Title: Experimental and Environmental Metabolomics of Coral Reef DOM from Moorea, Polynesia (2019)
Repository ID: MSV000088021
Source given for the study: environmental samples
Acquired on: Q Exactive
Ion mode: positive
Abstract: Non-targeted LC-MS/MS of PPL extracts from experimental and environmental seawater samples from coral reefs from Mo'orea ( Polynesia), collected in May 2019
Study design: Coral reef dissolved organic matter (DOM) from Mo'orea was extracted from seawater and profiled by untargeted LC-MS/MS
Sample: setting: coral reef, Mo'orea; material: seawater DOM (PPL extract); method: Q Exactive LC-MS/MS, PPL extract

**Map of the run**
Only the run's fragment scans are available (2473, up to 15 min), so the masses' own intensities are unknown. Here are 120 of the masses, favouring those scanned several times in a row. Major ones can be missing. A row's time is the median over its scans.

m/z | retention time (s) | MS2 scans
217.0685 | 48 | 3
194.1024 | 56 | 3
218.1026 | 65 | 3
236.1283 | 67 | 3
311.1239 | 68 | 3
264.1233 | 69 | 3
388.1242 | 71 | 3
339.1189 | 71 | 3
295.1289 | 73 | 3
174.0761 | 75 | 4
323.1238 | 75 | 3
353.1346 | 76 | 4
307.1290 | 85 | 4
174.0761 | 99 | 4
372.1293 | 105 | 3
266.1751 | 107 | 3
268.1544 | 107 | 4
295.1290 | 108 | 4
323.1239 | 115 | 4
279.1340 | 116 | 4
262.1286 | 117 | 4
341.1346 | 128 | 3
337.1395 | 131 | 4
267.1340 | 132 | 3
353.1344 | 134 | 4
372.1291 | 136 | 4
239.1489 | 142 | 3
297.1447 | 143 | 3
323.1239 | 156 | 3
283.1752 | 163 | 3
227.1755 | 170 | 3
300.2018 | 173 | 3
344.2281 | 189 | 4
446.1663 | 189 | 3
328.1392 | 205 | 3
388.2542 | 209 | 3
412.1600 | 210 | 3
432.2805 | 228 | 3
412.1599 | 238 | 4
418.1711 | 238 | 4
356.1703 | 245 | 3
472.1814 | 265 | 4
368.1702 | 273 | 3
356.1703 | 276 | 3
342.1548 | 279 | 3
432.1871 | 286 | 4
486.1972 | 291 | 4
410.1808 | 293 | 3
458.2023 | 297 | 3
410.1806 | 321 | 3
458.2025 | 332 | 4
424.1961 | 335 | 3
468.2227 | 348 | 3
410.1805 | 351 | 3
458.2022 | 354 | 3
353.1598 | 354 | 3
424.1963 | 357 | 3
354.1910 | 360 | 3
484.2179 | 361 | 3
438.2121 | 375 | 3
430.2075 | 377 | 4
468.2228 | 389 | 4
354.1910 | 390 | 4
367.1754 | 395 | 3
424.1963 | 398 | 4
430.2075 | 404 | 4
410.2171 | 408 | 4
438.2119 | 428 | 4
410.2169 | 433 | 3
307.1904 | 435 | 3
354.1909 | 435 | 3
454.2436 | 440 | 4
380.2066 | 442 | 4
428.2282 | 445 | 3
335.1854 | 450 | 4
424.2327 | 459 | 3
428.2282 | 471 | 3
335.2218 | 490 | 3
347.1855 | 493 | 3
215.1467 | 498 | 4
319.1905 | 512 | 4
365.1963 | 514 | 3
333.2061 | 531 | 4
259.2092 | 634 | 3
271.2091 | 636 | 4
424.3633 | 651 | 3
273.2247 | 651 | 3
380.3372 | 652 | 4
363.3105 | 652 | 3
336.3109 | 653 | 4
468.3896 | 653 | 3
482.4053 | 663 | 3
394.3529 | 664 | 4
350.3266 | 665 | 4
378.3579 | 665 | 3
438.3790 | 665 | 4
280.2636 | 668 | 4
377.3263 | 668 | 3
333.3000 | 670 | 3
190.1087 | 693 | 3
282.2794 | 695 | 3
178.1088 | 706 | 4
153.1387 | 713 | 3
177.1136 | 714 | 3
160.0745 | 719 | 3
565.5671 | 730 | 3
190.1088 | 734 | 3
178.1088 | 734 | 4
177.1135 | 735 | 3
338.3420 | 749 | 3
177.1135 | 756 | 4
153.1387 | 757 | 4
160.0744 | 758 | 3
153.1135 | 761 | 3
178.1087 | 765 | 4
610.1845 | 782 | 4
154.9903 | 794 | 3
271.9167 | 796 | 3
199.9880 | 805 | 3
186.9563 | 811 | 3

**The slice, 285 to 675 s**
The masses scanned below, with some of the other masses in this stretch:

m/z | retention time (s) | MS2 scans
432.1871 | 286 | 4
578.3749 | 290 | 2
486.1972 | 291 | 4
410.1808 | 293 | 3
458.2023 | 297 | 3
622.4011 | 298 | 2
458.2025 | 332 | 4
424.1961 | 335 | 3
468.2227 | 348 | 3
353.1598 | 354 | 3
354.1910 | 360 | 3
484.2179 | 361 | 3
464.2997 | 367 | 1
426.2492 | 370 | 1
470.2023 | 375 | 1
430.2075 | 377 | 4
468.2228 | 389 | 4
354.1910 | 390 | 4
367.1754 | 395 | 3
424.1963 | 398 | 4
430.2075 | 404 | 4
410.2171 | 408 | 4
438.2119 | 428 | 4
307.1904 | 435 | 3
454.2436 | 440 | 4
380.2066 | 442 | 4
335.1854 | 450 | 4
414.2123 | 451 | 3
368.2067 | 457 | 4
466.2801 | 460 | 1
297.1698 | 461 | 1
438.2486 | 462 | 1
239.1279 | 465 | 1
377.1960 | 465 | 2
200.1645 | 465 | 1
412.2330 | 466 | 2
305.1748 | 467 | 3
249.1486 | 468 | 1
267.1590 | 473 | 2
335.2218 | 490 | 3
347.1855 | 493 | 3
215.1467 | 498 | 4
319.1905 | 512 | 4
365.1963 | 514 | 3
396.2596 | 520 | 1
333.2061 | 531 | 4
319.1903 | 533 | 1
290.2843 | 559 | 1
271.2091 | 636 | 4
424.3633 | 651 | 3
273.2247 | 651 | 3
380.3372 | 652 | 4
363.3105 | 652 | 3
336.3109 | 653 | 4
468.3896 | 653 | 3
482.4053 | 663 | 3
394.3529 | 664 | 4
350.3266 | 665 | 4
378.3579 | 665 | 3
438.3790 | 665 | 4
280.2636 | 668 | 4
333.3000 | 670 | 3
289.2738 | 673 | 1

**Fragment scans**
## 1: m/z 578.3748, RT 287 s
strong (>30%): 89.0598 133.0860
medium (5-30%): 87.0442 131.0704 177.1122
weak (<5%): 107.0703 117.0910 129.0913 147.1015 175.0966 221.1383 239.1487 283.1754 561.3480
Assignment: Fragment formulas: 133.0860 C6H13O3+, 89.0598 C4H9O2+, 87.0442 C4H7O2+. Ion C25H56NO13+, likely [M+NH4]+ of C25H52O13; structure open. Class: Organooxygen compounds.

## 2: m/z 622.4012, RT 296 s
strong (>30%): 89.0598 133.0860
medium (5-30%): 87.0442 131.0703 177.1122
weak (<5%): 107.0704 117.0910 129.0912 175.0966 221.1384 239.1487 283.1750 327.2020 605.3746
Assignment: Ion C27H60NO14+, likely [M+NH4]+ of C27H56O14; structure open. Class: Organooxygen compounds.

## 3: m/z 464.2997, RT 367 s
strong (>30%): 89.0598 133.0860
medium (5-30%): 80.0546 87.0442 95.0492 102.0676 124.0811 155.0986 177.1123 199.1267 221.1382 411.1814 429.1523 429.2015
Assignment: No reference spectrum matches. Tentative formulas, best first: C26H42NO6+, score 0.13. By mass alone: 133.0860 C6H13O3+, 95.0492 C6H7O+, 89.0598 C4H9O2+, 87.0442 C4H7O2+. Commonly read as 133.0860 (polyethylene glycol unit), 89.0598 (polyethylene glycol unit), though other structures fit.

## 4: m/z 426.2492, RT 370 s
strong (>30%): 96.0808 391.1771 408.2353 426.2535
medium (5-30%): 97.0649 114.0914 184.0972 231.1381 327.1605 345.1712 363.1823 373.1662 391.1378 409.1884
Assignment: Ion formula probably C22H36NO7+. This scan alone may not settle the call.

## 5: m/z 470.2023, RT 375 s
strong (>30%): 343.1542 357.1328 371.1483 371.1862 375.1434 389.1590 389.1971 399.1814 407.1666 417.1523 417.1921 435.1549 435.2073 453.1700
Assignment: Peaks explained: 389.1590 C21H25O7+, 343.1542 C20H23O5+. Ion formula probably C22H32NO10+.

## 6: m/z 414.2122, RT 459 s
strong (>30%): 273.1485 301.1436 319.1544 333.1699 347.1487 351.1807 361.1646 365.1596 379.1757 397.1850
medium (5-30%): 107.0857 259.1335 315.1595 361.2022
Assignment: Assigned ions: 379.1757 C20H27O7+, 365.1596 C19H25O7+, 319.1544 C18H23O5+. Ion C20H32NO8+, likely [M+NH4]+ of C20H28O8; structure open.

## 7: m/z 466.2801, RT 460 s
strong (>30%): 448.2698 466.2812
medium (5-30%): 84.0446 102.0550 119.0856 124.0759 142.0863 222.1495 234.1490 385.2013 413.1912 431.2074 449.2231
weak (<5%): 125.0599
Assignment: The ion is C25H40NO7+.

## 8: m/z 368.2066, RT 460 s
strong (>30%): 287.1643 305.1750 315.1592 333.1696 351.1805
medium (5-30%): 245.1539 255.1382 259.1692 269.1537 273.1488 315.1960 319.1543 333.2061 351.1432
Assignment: Ion C19H30NO6+, likely [M+NH4]+ of C19H26O6; structure open.

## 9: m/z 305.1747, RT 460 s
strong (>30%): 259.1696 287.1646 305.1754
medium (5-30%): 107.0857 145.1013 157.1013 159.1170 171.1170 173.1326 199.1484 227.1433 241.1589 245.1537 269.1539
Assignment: Assigned ions: 287.1646 C18H23O3+, 269.1539 C18H21O2+, 259.1696 C17H23O2+, 157.1013 C12H13+. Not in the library, but it fragments like parthenolide (C=C1C(=O)OC2C1CCC(C)=CCCC1(C)OC21) offset by +56.0262 = +C3H4O. Formula C18H24O4, [M+H]+. The link is tentative.

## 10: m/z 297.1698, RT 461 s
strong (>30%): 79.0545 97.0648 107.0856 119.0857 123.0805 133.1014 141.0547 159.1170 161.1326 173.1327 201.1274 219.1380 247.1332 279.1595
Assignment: The ion is C16H25O5+.

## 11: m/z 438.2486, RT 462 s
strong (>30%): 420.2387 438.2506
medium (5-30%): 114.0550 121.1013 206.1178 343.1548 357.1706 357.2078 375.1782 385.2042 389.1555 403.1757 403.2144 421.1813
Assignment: Assigned ions: 420.2387 C23H34NO6+, 357.1706 C21H25O5+, 343.1548 C20H23O5+, 206.1178 C12H16NO2+. The ion is C23H36NO7+.

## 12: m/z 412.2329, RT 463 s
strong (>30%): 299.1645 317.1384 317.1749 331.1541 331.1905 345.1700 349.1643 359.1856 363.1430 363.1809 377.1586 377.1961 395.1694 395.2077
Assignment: Fragments: 377.1961 C21H29O6+, 363.1809 C20H27O6+, 359.1856 C21H27O5+. Ion C21H34NO7+, likely [M+NH4]+ of C21H30O7; structure open.

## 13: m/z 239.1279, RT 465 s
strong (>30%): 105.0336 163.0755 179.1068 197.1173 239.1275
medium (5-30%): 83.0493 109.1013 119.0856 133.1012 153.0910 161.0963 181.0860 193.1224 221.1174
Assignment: Ion C13H19O4+, likely [M+H]+ of C13H18O4; structure open.

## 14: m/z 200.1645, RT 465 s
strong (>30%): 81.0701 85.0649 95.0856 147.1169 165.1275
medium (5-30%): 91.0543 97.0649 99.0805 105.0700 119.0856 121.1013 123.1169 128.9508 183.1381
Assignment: Assigned ions: 147.1169 C11H15+, 95.0856 C7H11+, 85.0649 C5H9O+, 81.0701 C6H9+. The ion is C11H22NO2+.

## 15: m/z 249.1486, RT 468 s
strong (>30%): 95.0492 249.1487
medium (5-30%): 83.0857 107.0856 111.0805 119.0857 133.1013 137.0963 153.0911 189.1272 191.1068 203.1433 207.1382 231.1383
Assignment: Fragment formulas: 111.0805 C7H11O+, 95.0492 C6H7O+. The ion is C15H21O3+.

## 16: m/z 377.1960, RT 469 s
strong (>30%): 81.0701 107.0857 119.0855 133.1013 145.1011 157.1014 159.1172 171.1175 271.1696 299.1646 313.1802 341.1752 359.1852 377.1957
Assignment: Elutes with scan 12, and together they fit one molecule, C21H30O7, as [M+NH4]+ there and [M+H-H2O]+ here. That would make the ion C21H29O6+.

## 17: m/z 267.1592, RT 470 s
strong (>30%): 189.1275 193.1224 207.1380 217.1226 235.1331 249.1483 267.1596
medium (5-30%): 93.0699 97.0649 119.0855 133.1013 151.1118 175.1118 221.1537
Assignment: The ion is C15H23O4+.

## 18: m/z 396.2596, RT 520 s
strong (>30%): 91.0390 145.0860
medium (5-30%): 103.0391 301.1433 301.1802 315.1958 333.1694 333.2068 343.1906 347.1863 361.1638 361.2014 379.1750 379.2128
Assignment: Ion C18H38NO8+, likely [M+NH4]+ of C18H34O8; structure open.

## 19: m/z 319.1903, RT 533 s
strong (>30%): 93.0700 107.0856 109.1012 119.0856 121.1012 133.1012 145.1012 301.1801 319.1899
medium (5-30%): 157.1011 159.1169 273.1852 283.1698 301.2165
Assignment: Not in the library, but it fragments like 3,8,12,16-tetramethyl-7,18-dioxatricyclo[13.3.0.06,8]octadeca-2,11,15-trien-17-one (CC1=CCCC2(C)OC2CCC(C)=CC2OC(=O)C(C)=C2CC1) offset by +1.9793 = +O -CH2. So [M+H]+ of C19H26O4. Treat the relationship as a lead only.

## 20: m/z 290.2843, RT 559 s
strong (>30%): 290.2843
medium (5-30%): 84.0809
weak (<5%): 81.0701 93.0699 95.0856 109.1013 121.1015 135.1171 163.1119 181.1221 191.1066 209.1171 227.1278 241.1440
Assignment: Fragment formulas: 109.1013 C8H13+, 95.0856 C7H11+, 84.0809 C5H10N+, 81.0701 C6H9+. The ion is C20H36N+.

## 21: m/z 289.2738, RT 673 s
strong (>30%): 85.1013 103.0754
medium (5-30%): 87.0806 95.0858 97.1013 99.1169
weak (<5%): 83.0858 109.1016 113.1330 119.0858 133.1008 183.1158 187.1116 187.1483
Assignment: Assigned ions: 103.0754 C5H11O2+, 85.1013 C6H13+. Ion C17H37O3+, likely [M+H]+ of C17H36O3; structure open.

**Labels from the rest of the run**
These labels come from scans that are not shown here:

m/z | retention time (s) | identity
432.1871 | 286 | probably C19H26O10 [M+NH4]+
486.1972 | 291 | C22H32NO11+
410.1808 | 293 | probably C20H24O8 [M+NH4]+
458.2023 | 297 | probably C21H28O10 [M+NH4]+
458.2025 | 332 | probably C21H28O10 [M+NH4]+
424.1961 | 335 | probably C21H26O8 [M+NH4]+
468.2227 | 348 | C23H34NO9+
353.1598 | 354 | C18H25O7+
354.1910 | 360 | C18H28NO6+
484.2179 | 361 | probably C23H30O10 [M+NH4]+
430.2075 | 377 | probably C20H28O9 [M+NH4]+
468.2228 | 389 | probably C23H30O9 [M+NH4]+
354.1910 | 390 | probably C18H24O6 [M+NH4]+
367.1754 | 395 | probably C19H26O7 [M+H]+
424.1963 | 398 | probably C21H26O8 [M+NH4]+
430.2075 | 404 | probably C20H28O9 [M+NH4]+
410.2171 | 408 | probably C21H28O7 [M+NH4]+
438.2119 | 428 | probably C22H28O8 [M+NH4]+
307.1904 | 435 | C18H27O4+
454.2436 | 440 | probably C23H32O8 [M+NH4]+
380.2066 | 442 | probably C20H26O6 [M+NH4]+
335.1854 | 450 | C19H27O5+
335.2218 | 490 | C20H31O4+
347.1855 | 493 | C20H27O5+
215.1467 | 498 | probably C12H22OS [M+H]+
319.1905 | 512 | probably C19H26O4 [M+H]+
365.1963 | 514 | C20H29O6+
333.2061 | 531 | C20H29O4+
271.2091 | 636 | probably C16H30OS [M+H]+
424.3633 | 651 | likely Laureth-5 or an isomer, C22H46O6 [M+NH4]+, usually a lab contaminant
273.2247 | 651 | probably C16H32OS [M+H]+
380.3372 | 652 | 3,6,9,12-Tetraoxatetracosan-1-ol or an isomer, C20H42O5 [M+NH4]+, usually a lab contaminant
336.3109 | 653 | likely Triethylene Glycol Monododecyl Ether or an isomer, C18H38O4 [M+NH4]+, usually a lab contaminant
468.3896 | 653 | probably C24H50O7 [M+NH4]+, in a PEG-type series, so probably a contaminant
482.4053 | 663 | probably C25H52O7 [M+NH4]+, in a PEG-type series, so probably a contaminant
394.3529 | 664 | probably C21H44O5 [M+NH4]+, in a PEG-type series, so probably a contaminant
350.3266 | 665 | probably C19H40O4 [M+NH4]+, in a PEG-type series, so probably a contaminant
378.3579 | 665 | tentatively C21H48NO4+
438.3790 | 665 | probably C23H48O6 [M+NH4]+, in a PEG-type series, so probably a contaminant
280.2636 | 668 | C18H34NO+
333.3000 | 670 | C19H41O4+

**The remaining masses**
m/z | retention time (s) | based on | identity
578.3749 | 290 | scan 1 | probably C25H52O13 [M+NH4]+, in a PEG-type series, so probably a contaminant
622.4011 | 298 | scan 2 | probably C27H56O14 [M+NH4]+, in a PEG-type series, so probably a contaminant
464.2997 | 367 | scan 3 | no label
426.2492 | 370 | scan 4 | tentatively C22H36NO7+
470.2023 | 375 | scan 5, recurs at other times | tentatively C22H32NO10+ (perhaps background, or a peak's tail)
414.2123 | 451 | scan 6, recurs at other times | probably C20H28O8 [M+NH4]+ (perhaps background, or a peak's tail)
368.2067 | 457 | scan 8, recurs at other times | probably C19H26O6 [M+NH4]+ (perhaps background, or a peak's tail)
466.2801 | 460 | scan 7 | C25H40NO7+
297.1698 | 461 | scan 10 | C16H25O5+
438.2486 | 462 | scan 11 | C23H36NO7+
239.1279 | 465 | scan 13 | probably C13H18O4 [M+H]+
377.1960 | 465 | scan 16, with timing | probably [M+H-H2O]+ of the molecule that gives 412.2330 (C21H30O7)
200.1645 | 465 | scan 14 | C11H22NO2+
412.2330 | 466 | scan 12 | probably C21H30O7 [M+NH4]+
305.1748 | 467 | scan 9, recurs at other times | probably C18H24O4 [M+H]+ (perhaps background, or a peak's tail)
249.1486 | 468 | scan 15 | C15H21O3+
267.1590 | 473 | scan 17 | C15H23O4+
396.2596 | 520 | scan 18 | probably C18H34O8 [M+NH4]+
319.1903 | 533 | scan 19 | probably C19H26O4 [M+H]+
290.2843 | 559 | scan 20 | C20H36N+
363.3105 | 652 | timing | probably [M+H]+ of the molecule that gives 380.3372 (3,6,9,12-Tetraoxatetracosan-1-ol or an isomer), usually a lab contaminant
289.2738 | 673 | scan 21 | probably C17H36O3 [M+H]+

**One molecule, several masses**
- At 466 s, 2 masses probably come from one molecule, C21H30O7: 412.2330 [M+NH4]+ and 377.1960 [M+H-H2O]+.
- At 652 s, 2 masses probably come from one molecule, 3,6,9,12-Tetraoxatetracosan-1-ol or an isomer (C20H42O5), usually a lab contaminant: 380.3372 [M+NH4]+ and 363.3105 [M+H]+.